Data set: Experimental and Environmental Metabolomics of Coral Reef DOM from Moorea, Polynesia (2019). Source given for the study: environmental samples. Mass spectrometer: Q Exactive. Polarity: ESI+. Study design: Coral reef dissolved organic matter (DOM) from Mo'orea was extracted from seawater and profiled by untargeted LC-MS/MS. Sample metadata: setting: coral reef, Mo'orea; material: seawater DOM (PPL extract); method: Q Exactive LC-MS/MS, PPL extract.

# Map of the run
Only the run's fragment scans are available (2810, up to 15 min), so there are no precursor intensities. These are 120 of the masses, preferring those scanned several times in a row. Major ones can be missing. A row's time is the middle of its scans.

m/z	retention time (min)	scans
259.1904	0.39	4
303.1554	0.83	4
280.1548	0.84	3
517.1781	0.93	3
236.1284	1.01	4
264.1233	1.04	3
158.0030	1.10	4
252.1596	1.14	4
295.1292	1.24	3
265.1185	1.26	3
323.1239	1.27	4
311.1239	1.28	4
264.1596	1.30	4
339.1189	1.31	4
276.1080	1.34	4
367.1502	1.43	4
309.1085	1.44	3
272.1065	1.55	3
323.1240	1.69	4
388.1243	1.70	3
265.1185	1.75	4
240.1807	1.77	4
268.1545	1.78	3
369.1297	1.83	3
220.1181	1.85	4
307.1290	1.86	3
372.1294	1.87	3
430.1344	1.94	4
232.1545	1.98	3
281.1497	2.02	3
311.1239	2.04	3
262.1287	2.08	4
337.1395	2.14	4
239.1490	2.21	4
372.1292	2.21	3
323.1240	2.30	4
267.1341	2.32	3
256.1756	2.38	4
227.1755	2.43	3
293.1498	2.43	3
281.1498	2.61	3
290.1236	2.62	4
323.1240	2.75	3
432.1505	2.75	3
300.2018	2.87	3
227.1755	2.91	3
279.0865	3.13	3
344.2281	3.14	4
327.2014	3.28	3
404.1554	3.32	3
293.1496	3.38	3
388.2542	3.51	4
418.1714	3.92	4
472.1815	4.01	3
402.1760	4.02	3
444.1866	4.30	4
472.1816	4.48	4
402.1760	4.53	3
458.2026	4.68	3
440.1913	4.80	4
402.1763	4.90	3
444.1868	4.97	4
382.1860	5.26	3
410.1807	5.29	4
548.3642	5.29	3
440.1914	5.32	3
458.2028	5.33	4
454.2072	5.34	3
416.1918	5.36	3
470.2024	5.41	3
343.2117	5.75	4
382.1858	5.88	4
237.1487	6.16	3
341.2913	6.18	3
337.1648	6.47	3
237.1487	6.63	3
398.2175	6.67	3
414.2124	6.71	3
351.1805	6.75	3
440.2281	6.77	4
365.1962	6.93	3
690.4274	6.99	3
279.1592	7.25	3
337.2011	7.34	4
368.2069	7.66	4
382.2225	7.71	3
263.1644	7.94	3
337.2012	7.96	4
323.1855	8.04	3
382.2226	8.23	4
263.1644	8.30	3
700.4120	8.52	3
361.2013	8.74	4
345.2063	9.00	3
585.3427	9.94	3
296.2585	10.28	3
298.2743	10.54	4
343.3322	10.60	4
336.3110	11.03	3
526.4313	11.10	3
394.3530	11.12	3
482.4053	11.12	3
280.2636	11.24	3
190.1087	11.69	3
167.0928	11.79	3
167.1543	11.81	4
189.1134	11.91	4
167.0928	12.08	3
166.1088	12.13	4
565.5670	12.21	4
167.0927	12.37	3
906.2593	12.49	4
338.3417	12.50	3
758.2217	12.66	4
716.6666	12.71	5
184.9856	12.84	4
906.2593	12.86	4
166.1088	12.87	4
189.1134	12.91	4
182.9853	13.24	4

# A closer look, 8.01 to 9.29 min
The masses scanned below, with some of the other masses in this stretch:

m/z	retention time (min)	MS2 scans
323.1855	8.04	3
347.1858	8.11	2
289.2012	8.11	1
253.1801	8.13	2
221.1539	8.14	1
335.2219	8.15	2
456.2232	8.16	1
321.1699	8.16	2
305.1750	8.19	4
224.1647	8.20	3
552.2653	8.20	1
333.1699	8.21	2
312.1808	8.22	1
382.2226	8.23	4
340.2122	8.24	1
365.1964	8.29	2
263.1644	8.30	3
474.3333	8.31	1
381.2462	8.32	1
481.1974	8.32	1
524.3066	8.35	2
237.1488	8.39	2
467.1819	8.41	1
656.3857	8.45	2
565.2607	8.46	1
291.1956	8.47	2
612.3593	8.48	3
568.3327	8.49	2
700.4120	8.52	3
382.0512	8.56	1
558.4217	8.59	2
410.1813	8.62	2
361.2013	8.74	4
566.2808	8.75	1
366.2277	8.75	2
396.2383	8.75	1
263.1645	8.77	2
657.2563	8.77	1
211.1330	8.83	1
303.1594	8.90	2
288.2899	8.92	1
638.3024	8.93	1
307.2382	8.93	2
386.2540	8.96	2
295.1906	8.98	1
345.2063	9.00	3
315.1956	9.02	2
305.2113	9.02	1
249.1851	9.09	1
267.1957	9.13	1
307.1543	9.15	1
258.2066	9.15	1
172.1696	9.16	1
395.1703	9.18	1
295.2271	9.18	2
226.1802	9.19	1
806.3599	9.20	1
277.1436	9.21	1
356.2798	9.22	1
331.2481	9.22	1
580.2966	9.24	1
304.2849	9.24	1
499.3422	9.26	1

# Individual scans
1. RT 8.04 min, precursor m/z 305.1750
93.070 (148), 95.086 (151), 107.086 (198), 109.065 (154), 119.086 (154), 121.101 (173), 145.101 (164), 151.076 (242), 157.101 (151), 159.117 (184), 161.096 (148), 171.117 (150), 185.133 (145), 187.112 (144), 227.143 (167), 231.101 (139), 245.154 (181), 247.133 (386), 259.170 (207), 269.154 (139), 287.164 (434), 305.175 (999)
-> Level 3: related to the [M+H]+ ion of parthenolide, C=C1C(=O)OC2C1CCC(C)=CCCC1(C)OC21, with +C3H4O (+56.0262 Da). (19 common, 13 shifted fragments) So [M+H]+ of C18H24O4. Treat the relationship as a lead only.
Fragment ions:
  93.070 C7H9+
  95.086 C7H11+
  107.086 C8H11+
  109.065 C7H9O+
  119.086 C9H11+
  121.101 C9H13+
  145.101 C11H13+
  151.076 C9H11O2+
  157.101 C12H13+
  159.117 C12H15+
  161.096 C11H13O+
  171.117 C13H15+
  185.133 C14H17+
  187.112 C13H15O+
  227.143 C16H19O+ (loss of C2H6O3)
  231.101 C14H15O3+ (loss of C4H10O)
  245.154 C16H21O2+ (loss of C2H4O2)
  247.133 C15H19O3+ (loss of C3H6O)
  259.170 C17H23O2+ (loss of CH2O2)
  269.154 C18H21O2+ (loss of 2 H2O)
  287.164 C18H23O3+ (loss of H2O)
  305.175 C18H25O4+ (precursor)

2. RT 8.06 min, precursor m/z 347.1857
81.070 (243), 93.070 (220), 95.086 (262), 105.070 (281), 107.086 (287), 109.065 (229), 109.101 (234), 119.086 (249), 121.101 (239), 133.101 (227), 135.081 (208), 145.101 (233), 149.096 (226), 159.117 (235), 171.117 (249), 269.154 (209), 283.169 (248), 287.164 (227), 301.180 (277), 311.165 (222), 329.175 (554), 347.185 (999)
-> The ion is C20H27O5+. (p = 1.00).
Fragment ions:
  81.070 C6H9+
  93.070 C7H9+
  95.086 C7H11+
  105.070 C8H9+
  107.086 C8H11+
  109.065 C7H9O+
  109.101 C8H13+
  119.086 C9H11+
  121.101 C9H13+
  133.101 C10H13+
  135.081 C9H11O+
  145.101 C11H13+
  149.096 C10H13O+
  159.117 C12H15+
  171.117 C13H15+
  269.154 C18H21O2+ (loss of C2H6O3)
  283.169 C19H23O2+ (loss of CH2O2 + H2O)
  287.164 C18H23O3+ (loss of C2H4O2)
  301.180 C19H25O3+ (loss of CH2O2)
  311.165 C20H23O3+ (loss of 2 H2O)
  329.175 C20H25O4+ (loss of H2O)
  347.185 C20H27O5+ (precursor)

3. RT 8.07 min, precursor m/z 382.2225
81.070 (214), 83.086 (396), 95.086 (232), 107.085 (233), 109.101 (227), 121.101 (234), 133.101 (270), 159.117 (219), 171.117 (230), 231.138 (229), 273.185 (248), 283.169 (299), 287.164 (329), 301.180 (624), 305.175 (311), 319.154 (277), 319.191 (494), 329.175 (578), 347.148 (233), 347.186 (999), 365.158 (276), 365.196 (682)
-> Likely formula C20H28O6 ([M+NH4]+, ion C20H32NO6+). (p = 0.97).
Fragment ions:
  81.070 C6H9+
  83.086 C6H11+
  95.086 C7H11+
  107.085 C8H11+
  109.101 C8H13+
  121.101 C9H13+
  133.101 C10H13+
  159.117 C12H15+
  171.117 C13H15+
  231.138 C15H19O2+
  273.185 C18H25O2+
  283.169 C19H23O2+
  287.164 C18H23O3+
  301.180 C19H25O3+
  305.175 C18H25O4+ (loss of C2H7NO2)
  319.154 C18H23O5+
  319.191 C19H27O4+ (loss of CH5NO2)
  329.175 C20H25O4+ (loss of 2 H2O + NH3)
  347.186 C20H27O5+ (loss of H2O + NH3)
  365.196 C20H29O6+ (loss of NH3)

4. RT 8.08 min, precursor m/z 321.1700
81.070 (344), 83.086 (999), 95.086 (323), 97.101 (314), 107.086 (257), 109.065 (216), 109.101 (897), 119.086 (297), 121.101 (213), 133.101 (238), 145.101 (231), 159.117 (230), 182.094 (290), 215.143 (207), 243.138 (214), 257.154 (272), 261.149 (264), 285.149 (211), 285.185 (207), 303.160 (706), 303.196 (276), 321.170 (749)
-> The ion is C18H25O5+. (p = 0.99).
Fragment ions:
  81.070 C6H9+
  83.086 C6H11+
  95.086 C7H11+
  97.101 C7H13+
  107.086 C8H11+
  109.065 C7H9O+
  109.101 C8H13+
  119.086 C9H11+
  121.101 C9H13+
  133.101 C10H13+
  145.101 C11H13+
  159.117 C12H15+
  182.094 C10H14O3+•
  215.143 C15H19O+
  243.138 C16H19O2+ (loss of C2H6O3)
  257.154 C17H21O2+ (loss of CH2O2 + H2O)
  261.149 C16H21O3+ (loss of C2H4O2)
  285.149 C18H21O3+ (loss of 2 H2O)
  303.160 C18H23O4+ (loss of H2O)
  321.170 C18H25O5+ (precursor)

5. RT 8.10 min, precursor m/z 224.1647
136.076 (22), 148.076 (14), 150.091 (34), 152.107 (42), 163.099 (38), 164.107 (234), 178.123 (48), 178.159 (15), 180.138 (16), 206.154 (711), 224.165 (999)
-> Likely formula C13H21NO2 ([M+H]+, ion C13H22NO2+). (p = 0.86).
Fragment ions:
  150.091 C9H12NO+ (loss of C4H10O)
  152.107 C9H14NO+ (loss of C4H8O)
  164.107 C10H14NO+ (loss of C3H8O)
  178.123 C11H16NO+ (loss of C2H6O)
  206.154 C13H20NO+ (loss of H2O)
  224.165 C13H22NO2+ (precursor)

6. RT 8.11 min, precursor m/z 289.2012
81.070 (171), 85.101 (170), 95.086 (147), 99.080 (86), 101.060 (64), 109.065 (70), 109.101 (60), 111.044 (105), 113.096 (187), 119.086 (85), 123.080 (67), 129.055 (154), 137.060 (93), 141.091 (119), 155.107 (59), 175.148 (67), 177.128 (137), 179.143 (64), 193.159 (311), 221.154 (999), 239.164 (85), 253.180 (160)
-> Likely formula C15H28O5 ([M+H]+, ion C15H29O5+). (p = 1.00).
Fragment ions:
  81.070 C6H9+
  85.101 C6H13+
  95.086 C7H11+
  99.080 C6H11O+
  101.060 C5H9O2+
  109.065 C7H9O+
  109.101 C8H13+
  111.044 C6H7O2+
  113.096 C7H13O+
  119.086 C9H11+
  123.080 C8H11O+
  129.055 C6H9O3+
  137.060 C8H9O2+
  141.091 C8H13O2+
  155.107 C9H15O2+
  175.148 C13H19+
  177.128 C12H17O+
  179.143 C12H19O+
  193.159 C13H21O+
  221.154 C14H21O2+
  239.164 C14H23O3+
  253.180 C15H25O3+ (loss of 2 H2O)

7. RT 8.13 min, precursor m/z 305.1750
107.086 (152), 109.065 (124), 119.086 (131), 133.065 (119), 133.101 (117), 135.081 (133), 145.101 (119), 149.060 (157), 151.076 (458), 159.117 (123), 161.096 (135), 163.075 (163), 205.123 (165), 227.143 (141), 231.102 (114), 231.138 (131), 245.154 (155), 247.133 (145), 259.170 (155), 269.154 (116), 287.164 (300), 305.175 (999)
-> The ion is C18H25O4+. (p = 1.00).
Fragment ions:
  107.086 C8H11+
  109.065 C7H9O+
  119.086 C9H11+
  133.065 C9H9O+
  133.101 C10H13+
  135.081 C9H11O+
  145.101 C11H13+
  149.060 C9H9O2+
  151.076 C9H11O2+
  159.117 C12H15+
  161.096 C11H13O+
  163.075 C10H11O2+
  205.123 C13H17O2+
  227.143 C16H19O+ (loss of C2H6O3)
  231.102 C14H15O3+ (loss of C4H10O)
  231.138 C15H19O2+ (loss of C3H6O2)
  245.154 C16H21O2+ (loss of C2H4O2)
  247.133 C15H19O3+ (loss of C3H6O)
  259.170 C17H23O2+ (loss of CH2O2)
  269.154 C18H21O2+ (loss of 2 H2O)
  287.164 C18H23O3+ (loss of H2O)
  305.175 C18H25O4+ (precursor)

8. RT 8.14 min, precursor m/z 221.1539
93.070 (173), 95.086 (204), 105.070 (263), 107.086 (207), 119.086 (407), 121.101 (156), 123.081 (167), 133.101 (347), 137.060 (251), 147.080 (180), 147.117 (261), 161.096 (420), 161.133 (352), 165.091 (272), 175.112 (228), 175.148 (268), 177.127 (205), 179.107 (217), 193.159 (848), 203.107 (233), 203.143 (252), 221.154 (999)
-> The ion is C14H21O2+. (p = 1.00).
Fragment ions:
  93.070 C7H9+
  95.086 C7H11+
  105.070 C8H9+
  107.086 C8H11+
  119.086 C9H11+
  121.101 C9H13+
  123.081 C8H11O+ (loss of C6H10O)
  133.101 C10H13+ (loss of C4H8O2)
  137.060 C8H9O2+ (loss of C6H12)
  147.080 C10H11O+ (loss of C4H10O)
  147.117 C11H15+ (loss of C3H6O2)
  161.096 C11H13O+ (loss of C3H8O)
  161.133 C12H17+ (loss of C2H4O2)
  165.091 C10H13O2+ (loss of C4H8)
  175.112 C12H15O+ (loss of C2H6O)
  175.148 C13H19+ (loss of CH2O2)
  177.127 C12H17O+ (loss of C2H4O)
  179.107 C11H15O2+ (loss of C3H6)
  193.159 C13H21O+ (loss of CO)
  203.143 C14H19O+ (loss of H2O)
  221.154 C14H21O2+ (precursor)

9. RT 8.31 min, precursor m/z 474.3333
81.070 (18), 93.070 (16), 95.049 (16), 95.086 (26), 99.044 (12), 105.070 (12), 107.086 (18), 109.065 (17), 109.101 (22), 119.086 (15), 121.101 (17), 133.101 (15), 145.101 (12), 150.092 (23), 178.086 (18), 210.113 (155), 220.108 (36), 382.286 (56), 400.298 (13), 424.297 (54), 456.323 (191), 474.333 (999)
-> The ion is C27H44N3O4+. (p = 0.99).
Fragment ions:
  81.070 C6H9+
  93.070 C7H9+
  95.049 C6H7O+
  95.086 C7H11+
  99.044 C5H7O2+
  105.070 C8H9+
  107.086 C8H11+
  109.065 C7H9O+
  109.101 C8H13+
  119.086 C9H11+
  121.101 C9H13+
  133.101 C10H13+
  145.101 C11H13+
  150.092 C9H12NO+
  178.086 C10H12NO2+
  210.113 C11H16NO3+
  220.108 C11H14N3O2+
  382.286 C24H36N3O+ (loss of C3H8O3)
  424.297 C26H38N3O2+
  456.323 C27H42N3O3+ (loss of H2O)
  474.333 C27H44N3O4+ (precursor)

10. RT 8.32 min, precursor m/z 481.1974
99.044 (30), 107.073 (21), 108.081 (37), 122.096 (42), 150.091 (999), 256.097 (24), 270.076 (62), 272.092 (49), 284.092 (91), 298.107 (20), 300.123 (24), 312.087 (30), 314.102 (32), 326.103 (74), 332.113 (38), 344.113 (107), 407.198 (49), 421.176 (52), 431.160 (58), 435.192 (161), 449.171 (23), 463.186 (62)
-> Likely formula C26H28N2O7 ([M+H]+, ion C26H29N2O7+). (p = 0.88).
Fragment ions:
  122.096 C8H12N+
  150.091 C9H12NO+
  270.076 C15H12NO4+
  272.092 C15H14NO4+
  284.092 C16H14NO4+
  326.103 C18H16NO5+
  344.113 C18H18NO6+
  407.198 C24H27N2O4+ (loss of C2H2O3)
  421.176 C24H25N2O5+ (loss of C2H4O2)
  431.160 C25H23N2O5+
  435.192 C25H27N2O5+ (loss of CH2O2)
  463.186 C26H27N2O6+ (loss of H2O)

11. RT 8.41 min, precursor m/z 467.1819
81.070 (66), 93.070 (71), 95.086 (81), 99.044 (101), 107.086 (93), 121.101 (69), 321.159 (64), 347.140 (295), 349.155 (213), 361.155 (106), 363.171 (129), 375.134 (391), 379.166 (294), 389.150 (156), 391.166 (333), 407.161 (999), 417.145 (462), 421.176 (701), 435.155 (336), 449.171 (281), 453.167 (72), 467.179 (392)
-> Likely formula C25H26N2O7 ([M+H]+, ion C25H27N2O7+). (p = 0.76).
Fragment ions:
  81.070 C6H9+
  93.070 C7H9+
  95.086 C7H11+
  99.044 C5H7O2+
  107.086 C8H11+
  121.101 C9H13+
  321.159 C20H21N2O2+
  347.140 C21H19N2O3+
  349.155 C21H21N2O3+
  361.155 C22H21N2O3+
  363.171 C22H23N2O3+
  375.134 C22H19N2O4+ (loss of C3H8O3)
  379.166 C22H23N2O4+ (loss of C3H4O3)
  389.150 C23H21N2O4+ (loss of C2H6O3)
  391.166 C23H23N2O4+ (loss of C2H4O3)
  407.161 C23H23N2O5+ (loss of C2H4O2)
  417.145 C24H21N2O5+
  421.176 C24H25N2O5+ (loss of CH2O2)
  435.155 C24H23N2O6+ (loss of CH4O)
  449.171 C25H25N2O6+ (loss of H2O)
  453.167 C24H25N2O7+ (loss of CH2)
  467.179 C25H27N2O7+ (precursor)

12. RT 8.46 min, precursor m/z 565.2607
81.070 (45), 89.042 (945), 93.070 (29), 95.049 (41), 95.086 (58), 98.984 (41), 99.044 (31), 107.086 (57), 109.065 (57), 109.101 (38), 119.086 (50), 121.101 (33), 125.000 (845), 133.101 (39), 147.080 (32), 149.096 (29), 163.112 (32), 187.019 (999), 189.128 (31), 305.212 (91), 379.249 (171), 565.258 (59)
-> Low-mass fragments fit 119.086 C9H11+, 109.065 C7H9O+, 107.086 C8H11+, 95.086 C7H11+. No formula scored well. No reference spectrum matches.

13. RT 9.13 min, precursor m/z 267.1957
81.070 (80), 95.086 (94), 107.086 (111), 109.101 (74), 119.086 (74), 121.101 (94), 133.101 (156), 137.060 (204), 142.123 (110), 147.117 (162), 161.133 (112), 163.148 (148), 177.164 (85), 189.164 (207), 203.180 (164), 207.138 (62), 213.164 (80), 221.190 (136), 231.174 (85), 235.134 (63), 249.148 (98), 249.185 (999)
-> Likely formula C16H26O3 ([M+H]+, ion C16H27O3+). (p = 0.93).
Fragment ions:
  81.070 C6H9+
  95.086 C7H11+
  107.086 C8H11+
  109.101 C8H13+
  119.086 C9H11+
  121.101 C9H13+
  133.101 C10H13+
  137.060 C8H9O2+
  147.117 C11H15+
  161.133 C12H17+
  163.148 C12H19+
  177.164 C13H21+ (loss of C3H6O3)
  189.164 C14H21+ (loss of C2H6O3)
  203.180 C15H23+ (loss of CH2O2 + H2O)
  207.138 C13H19O2+ (loss of C3H8O)
  213.164 C16H21+ (loss of 3 H2O)
  221.190 C15H25O+ (loss of CH2O2)
  231.174 C16H23O+ (loss of 2 H2O)
  249.185 C16H25O2+ (loss of H2O)

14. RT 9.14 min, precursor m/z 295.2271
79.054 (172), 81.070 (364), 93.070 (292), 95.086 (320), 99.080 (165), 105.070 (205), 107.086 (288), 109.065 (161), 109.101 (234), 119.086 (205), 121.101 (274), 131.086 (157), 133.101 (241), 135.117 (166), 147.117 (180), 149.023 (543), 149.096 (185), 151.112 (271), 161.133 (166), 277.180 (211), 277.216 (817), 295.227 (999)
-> The ion is C18H31O3+. (p = 1.00).
Fragment ions:
  79.054 C6H7+
  81.070 C6H9+
  93.070 C7H9+
  95.086 C7H11+
  99.080 C6H11O+
  105.070 C8H9+
  107.086 C8H11+
  109.065 C7H9O+
  109.101 C8H13+
  119.086 C9H11+
  121.101 C9H13+
  131.086 C10H11+
  133.101 C10H13+
  135.117 C10H15+
  147.117 C11H15+
  149.096 C10H13O+
  151.112 C10H15O+
  161.133 C12H17+
  277.216 C18H29O2+ (loss of H2O)
  295.227 C18H31O3+ (precursor)

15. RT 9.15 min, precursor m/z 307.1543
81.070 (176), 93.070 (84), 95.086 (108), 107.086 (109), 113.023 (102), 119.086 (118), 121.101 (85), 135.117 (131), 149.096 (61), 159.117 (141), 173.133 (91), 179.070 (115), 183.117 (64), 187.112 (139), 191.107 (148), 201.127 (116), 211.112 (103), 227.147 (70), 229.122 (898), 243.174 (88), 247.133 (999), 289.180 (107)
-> The ion is C17H23O5+. (p = 1.00). Likely class: Prenol lipids.
Fragment ions:
  81.070 C6H9+
  93.070 C7H9+
  95.086 C7H11+
  107.086 C8H11+
  113.023 C5H5O3+
  119.086 C9H11+
  121.101 C9H13+
  135.117 C10H15+
  149.096 C10H13O+
  159.117 C12H15+
  173.133 C13H17+
  179.070 C10H11O3+
  183.117 C14H15+
  187.112 C13H15O+
  191.107 C12H15O2+
  201.127 C14H17O+
  211.112 C15H15O+
  229.122 C15H17O2+ (loss of C2H6O3)
  247.133 C15H19O3+ (loss of C2H4O2)

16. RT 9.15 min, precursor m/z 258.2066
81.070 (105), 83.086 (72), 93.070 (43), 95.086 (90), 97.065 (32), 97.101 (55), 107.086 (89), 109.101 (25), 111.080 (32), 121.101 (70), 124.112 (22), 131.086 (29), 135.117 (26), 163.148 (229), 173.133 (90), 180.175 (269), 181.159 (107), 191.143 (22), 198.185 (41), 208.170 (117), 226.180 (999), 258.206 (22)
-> Likely formula C14H27NO3 ([M+H]+, ion C14H28NO3+). (p = 0.99). Likely class: Fatty Acyls.
Chance of each structure for C14H27NO3 [M+H]+:
  9% COC(=O)CCCCCCCCCCCC(N)=O (in silico)
  3% 14-amino-14-oxotetradecanoic acid, NC(=O)CCCCCCCCCCCCC(=O)O (in silico)
  88% other
Fragment ions:
  81.070 C6H9+
  83.086 C6H11+
  93.070 C7H9+
  95.086 C7H11+
  97.101 C7H13+
  107.086 C8H11+
  121.101 C9H13+
  163.148 C12H19+
  173.133 C13H17+
  180.175 C12H22N+ (loss of C2H6O3)
  181.159 C12H21O+ (loss of C2H7NO2)
  198.185 C12H24NO+ (loss of C2H4O2)
  208.170 C13H22NO+
  226.180 C13H24NO2+ (loss of CH4O)
  258.206 C14H28NO3+ (precursor)

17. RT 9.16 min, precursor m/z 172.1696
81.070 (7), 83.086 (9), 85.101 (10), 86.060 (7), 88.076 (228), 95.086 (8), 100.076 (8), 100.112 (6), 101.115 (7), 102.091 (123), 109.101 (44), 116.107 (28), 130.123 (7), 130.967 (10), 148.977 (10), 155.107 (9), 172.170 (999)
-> Likely formula C10H21NO ([M+H]+, ion C10H22NO+). (p = 0.97).
Chance of each structure for C10H21NO [M+H]+:
  12% Decanamide, CCCCCCCCCC(N)=O
  7% N,N-Dimethyloctanamide, CCCCCCCC(=O)N(C)C
  81% other
Fragment ions:
  83.086 C6H11+ (loss of C4H11NO)
  85.101 C6H13+ (loss of C4H9NO)
  88.076 C4H10NO+ (loss of C6H12)
  102.091 C5H12NO+ (loss of C5H10)
  109.101 C8H13+
  116.107 C6H14NO+ (loss of C4H8)
  172.170 C10H22NO+ (precursor)

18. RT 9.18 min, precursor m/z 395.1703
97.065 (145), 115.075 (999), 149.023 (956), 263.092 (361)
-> Likely formula C20H26O8 ([M+H]+, ion C20H27O8+). (p = 0.93).
Chance of each structure for C20H26O8 [M+H]+:
  11% 6-[2-(5-carboxypentoxycarbonyl)benzoyl]oxyhexanoic acid, O=C(O)CCCCCOC(=O)c1ccccc1C(=O)OCCCCCC(=O)O
  8% CC1(C)OCC(COC(=O)c2ccccc2C(=O)OCC2COC(C)(C)O2)O1
  81% other
Fragment ions:
  97.065 C6H9O+
  115.075 C6H11O2+
  149.023 C8H5O3+
  263.092 C14H15O5+

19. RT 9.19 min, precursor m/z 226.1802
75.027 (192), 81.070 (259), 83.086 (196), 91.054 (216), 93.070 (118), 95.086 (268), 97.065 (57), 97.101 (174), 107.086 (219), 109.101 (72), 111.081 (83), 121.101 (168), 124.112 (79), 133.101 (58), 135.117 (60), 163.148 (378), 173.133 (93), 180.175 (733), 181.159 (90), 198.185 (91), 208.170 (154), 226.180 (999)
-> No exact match. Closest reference: Brassylic acid, O=C(O)CCCCCCCCCCCC(=O)O ([M+H-H2O]+ 227.1642), shifted by -0.9840 (+HN -O). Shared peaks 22, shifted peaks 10. That gives C13H24NO2+. Likely change: O replaced by NH (such as acid to amide). The scaffold is a hypothesis.
Fragment ions:
  81.070 C6H9+
  83.086 C6H11+
  91.054 C7H7+
  93.070 C7H9+
  95.086 C7H11+
  97.065 C6H9O+
  97.101 C7H13+
  107.086 C8H11+
  109.101 C8H13+
  111.081 C7H11O+
  121.101 C9H13+
  124.112 C8H14N+
  135.117 C10H15+ (loss of C3H9NO2)
  163.148 C12H19+ (loss of CH5NO2)
  173.133 C13H17+ (loss of 2 H2O + NH3)
  180.175 C12H22N+ (loss of CH2O2)
  181.159 C12H21O+ (loss of CH3NO)
  208.170 C13H22NO+ (loss of H2O)
  226.180 C13H24NO2+ (precursor)

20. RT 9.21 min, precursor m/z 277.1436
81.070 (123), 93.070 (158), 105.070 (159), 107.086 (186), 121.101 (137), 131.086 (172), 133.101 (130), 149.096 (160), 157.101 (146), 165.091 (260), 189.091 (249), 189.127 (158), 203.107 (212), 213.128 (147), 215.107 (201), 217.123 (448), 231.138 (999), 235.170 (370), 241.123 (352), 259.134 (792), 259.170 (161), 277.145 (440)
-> The ion is C16H21O4+. (p = 1.00).
Fragment ions:
  81.070 C6H9+
  93.070 C7H9+
  105.070 C8H9+
  107.086 C8H11+
  121.101 C9H13+
  131.086 C10H11+
  133.101 C10H13+
  149.096 C10H13O+
  157.101 C12H13+
  165.091 C10H13O2+
  189.091 C12H13O2+ (loss of C4H8O2)
  189.127 C13H17O+ (loss of C3H4O3)
  203.107 C13H15O2+ (loss of C3H6O2)
  213.128 C15H17O+ (loss of CH2O2 + H2O)
  215.107 C14H15O2+ (loss of C2H6O2)
  217.123 C14H17O2+ (loss of C2H4O2)
  231.138 C15H19O2+ (loss of CH2O2)
  241.123 C16H17O2+ (loss of 2 H2O)
  277.145 C16H21O4+ (precursor)

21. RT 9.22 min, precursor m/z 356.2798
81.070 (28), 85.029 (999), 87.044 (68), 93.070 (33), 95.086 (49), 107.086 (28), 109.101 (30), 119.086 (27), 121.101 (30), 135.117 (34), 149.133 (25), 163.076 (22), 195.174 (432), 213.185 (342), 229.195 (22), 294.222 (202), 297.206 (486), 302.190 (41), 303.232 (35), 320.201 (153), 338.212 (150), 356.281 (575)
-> Level 3: CAR 13:1 | C20H37NO4 | [M+H]+.
Fragment ions:
  85.029 C4H5O2+
  87.044 C4H7O2+
  95.086 C7H11+
  195.174 C13H23O+
  213.185 C13H25O2+
  297.206 C17H29O4+ (loss of C3H9N)
  356.281 C20H38NO4+ (precursor)

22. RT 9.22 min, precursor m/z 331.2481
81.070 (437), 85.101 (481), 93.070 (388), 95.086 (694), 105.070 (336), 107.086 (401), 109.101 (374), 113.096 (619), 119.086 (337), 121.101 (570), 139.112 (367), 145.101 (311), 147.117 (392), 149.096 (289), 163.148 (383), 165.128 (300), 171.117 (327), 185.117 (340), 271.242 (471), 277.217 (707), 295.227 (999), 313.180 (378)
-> Likely formula C18H34O5 ([M+H]+, ion C18H35O5+). (p = 0.93).
Fragment ions:
  81.070 C6H9+
  85.101 C6H13+
  93.070 C7H9+
  95.086 C7H11+
  105.070 C8H9+
  107.086 C8H11+
  109.101 C8H13+
  113.096 C7H13O+
  119.086 C9H11+
  121.101 C9H13+
  139.112 C9H15O+
  145.101 C11H13+
  147.117 C11H15+
  149.096 C10H13O+
  163.148 C12H19+
  165.128 C11H17O+
  171.117 C13H15+
  185.117 C10H17O3+
  277.217 C18H29O2+ (loss of 3 H2O)
  295.227 C18H31O3+ (loss of 2 H2O)

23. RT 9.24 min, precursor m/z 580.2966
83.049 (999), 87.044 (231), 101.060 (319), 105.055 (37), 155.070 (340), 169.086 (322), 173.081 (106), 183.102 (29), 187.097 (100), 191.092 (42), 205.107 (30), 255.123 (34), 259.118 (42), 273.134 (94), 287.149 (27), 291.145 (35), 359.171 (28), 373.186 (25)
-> Likely formula C26H42O13 ([M+NH4]+, ion C26H46NO13+). (p = 1.00). Likely class: Carboxylic acids and derivatives.
Fragment ions:
  83.049 C5H7O+
  87.044 C4H7O2+
  101.060 C5H9O2+
  155.070 C8H11O3+
  169.086 C9H13O3+
  173.081 C8H13O4+
  187.097 C9H15O4+
  191.092 C8H15O5+
  259.118 C12H19O6+
  273.134 C13H21O6+

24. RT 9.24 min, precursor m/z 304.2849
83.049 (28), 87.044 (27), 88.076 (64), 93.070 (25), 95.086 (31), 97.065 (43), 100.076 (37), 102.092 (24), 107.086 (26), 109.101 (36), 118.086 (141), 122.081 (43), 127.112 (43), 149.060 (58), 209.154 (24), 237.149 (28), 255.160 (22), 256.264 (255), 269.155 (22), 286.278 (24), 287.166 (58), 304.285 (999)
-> The ion is C17H38NO3+. (p = 0.97).
Fragment ions:
  83.049 C5H7O+
  87.044 C4H7O2+
  88.076 C4H10NO+
  93.070 C7H9+
  95.086 C7H11+
  97.065 C6H9O+
  100.076 C5H10NO+
  102.092 C5H12NO+
  107.086 C8H11+
  109.101 C8H13+
  118.086 C5H12NO2+
  122.081 C4H12NO3+
  127.112 C8H15O+
  256.264 C16H34NO+ (loss of CH4O2)
  304.285 C17H38NO3+ (precursor)

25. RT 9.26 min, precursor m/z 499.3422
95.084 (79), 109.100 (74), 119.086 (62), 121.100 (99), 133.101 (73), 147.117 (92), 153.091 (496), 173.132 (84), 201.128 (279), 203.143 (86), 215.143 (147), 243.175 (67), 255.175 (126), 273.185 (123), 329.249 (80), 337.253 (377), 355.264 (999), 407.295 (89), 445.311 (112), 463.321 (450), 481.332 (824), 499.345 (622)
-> The ion is C31H47O5+. (p = 1.00). Likely class: Steroids and steroid derivatives.
Fragment ions:
  119.086 C9H11+
  133.101 C10H13+
  147.117 C11H15+
  153.091 C9H13O2+
  173.132 C13H17+
  201.128 C14H17O+
  203.143 C14H19O+
  215.143 C15H19O+
  243.175 C17H23O+
  255.175 C18H23O+
  273.185 C18H25O2+
  329.249 C22H33O2+
  337.253 C24H33O+
  355.264 C24H35O2+
  407.295 C28H39O2+ (loss of C3H8O3)
  445.311 C31H41O2+ (loss of 3 H2O)
  463.321 C31H43O3+ (loss of 2 H2O)
  481.332 C31H45O4+ (loss of H2O)
  499.345 C31H47O5+ (precursor)

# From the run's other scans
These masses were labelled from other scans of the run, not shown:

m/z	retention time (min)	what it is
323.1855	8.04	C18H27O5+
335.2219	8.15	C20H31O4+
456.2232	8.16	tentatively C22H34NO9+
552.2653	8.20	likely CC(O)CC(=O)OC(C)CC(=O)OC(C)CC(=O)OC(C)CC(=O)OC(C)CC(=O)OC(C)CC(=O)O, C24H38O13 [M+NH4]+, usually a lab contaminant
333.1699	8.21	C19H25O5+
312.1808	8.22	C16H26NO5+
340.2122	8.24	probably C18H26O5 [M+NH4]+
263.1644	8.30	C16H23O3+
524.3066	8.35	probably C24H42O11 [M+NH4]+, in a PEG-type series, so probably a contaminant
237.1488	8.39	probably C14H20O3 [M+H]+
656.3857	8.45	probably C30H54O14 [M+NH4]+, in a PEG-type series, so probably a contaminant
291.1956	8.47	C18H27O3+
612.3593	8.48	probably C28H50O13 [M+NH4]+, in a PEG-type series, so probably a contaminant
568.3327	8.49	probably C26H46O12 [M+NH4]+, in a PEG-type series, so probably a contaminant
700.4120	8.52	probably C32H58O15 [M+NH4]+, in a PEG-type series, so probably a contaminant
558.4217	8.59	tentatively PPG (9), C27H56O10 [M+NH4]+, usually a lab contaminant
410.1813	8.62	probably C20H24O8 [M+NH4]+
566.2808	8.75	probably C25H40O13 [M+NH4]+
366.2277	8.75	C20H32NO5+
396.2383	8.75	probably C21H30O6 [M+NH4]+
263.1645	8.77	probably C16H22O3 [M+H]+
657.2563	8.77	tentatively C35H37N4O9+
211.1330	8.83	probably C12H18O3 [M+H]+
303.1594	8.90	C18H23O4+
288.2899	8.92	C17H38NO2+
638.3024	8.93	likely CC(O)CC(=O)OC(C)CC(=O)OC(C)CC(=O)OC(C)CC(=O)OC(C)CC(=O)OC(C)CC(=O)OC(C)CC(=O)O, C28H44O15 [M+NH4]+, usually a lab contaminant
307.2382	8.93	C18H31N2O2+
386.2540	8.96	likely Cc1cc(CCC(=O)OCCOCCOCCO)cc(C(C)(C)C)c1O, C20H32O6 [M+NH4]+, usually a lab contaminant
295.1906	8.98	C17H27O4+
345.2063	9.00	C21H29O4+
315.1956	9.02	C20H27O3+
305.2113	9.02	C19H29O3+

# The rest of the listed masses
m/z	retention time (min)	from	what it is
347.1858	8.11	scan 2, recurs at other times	C20H27O5+ (perhaps background, or a peak's tail)
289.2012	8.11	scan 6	probably C15H28O5 [M+H]+
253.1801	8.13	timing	probably [M+H-2H2O]+ of the molecule that gives 289.2012 (C15H28O5)
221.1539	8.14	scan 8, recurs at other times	C14H21O2+ (perhaps background, or a peak's tail)
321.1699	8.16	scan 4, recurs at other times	C18H25O5+ (perhaps background, or a peak's tail)
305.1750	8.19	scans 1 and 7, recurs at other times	probably C18H24O4 [M+H]+ (perhaps background, or a peak's tail)
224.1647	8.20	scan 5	probably C13H21NO2 [M+H]+
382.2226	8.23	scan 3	probably C20H28O6 [M+NH4]+
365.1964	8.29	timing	probably [M+H]+ of the molecule that gives 382.2226 (C20H28O6)
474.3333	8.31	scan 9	C27H44N3O4+
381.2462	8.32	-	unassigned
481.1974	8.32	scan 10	probably C26H28N2O7 [M+H]+
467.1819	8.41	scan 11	probably C25H26N2O7 [M+H]+
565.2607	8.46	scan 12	unassigned
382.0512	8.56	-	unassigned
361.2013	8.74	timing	probably [M+H-H2O]+ of the molecule that gives 396.2383 (C21H30O6)
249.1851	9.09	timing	probably [M+H-H2O]+ of the molecule that gives 267.1957 (C16H26O3)
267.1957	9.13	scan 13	probably C16H26O3 [M+H]+
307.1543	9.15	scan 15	C17H23O5+
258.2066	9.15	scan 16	probably C14H27NO3 [M+H]+
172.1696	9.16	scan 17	probably C10H21NO [M+H]+
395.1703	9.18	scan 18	probably C20H26O8 [M+H]+
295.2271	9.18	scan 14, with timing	probably [M+H-2H2O]+ of the molecule that gives 331.2481 (C18H34O5)
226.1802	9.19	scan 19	C13H24NO2+
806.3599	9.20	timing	probably [2M+NH4]+ of the molecule that gives 395.1703 (C20H26O8)
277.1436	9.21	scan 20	C16H21O4+
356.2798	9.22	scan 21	CAR 13:1, C20H37NO4 [M+H]+
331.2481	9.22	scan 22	probably C18H34O5 [M+H]+
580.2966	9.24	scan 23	probably C26H42O13 [M+NH4]+
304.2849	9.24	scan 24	C17H38NO3+
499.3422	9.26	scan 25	C31H47O5+

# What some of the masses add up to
- At 8.11 min, 2 masses probably come from one molecule, C15H28O5: 289.2012 [M+H]+ and 253.1801 [M+H-2H2O]+.
- At 8.23 min, 2 masses probably come from one molecule, C20H28O6: 382.2226 [M+NH4]+ and 365.1964 [M+H]+.
- At 8.75 min, 2 masses probably come from one molecule, C21H30O6: 396.2383 [M+NH4]+ and 361.2013 [M+H-H2O]+.
- At 9.13 min, 2 masses probably come from one molecule, C16H26O3: 267.1957 [M+H]+ and 249.1851 [M+H-H2O]+.
- At 9.18 min, 2 masses probably come from one molecule, C20H26O8: 395.1703 [M+H]+ and 806.3599 [2M+NH4]+.
- At 9.22 min, 2 masses probably come from one molecule, C18H34O5: 331.2481 [M+H]+ and 295.2271 [M+H-2H2O]+.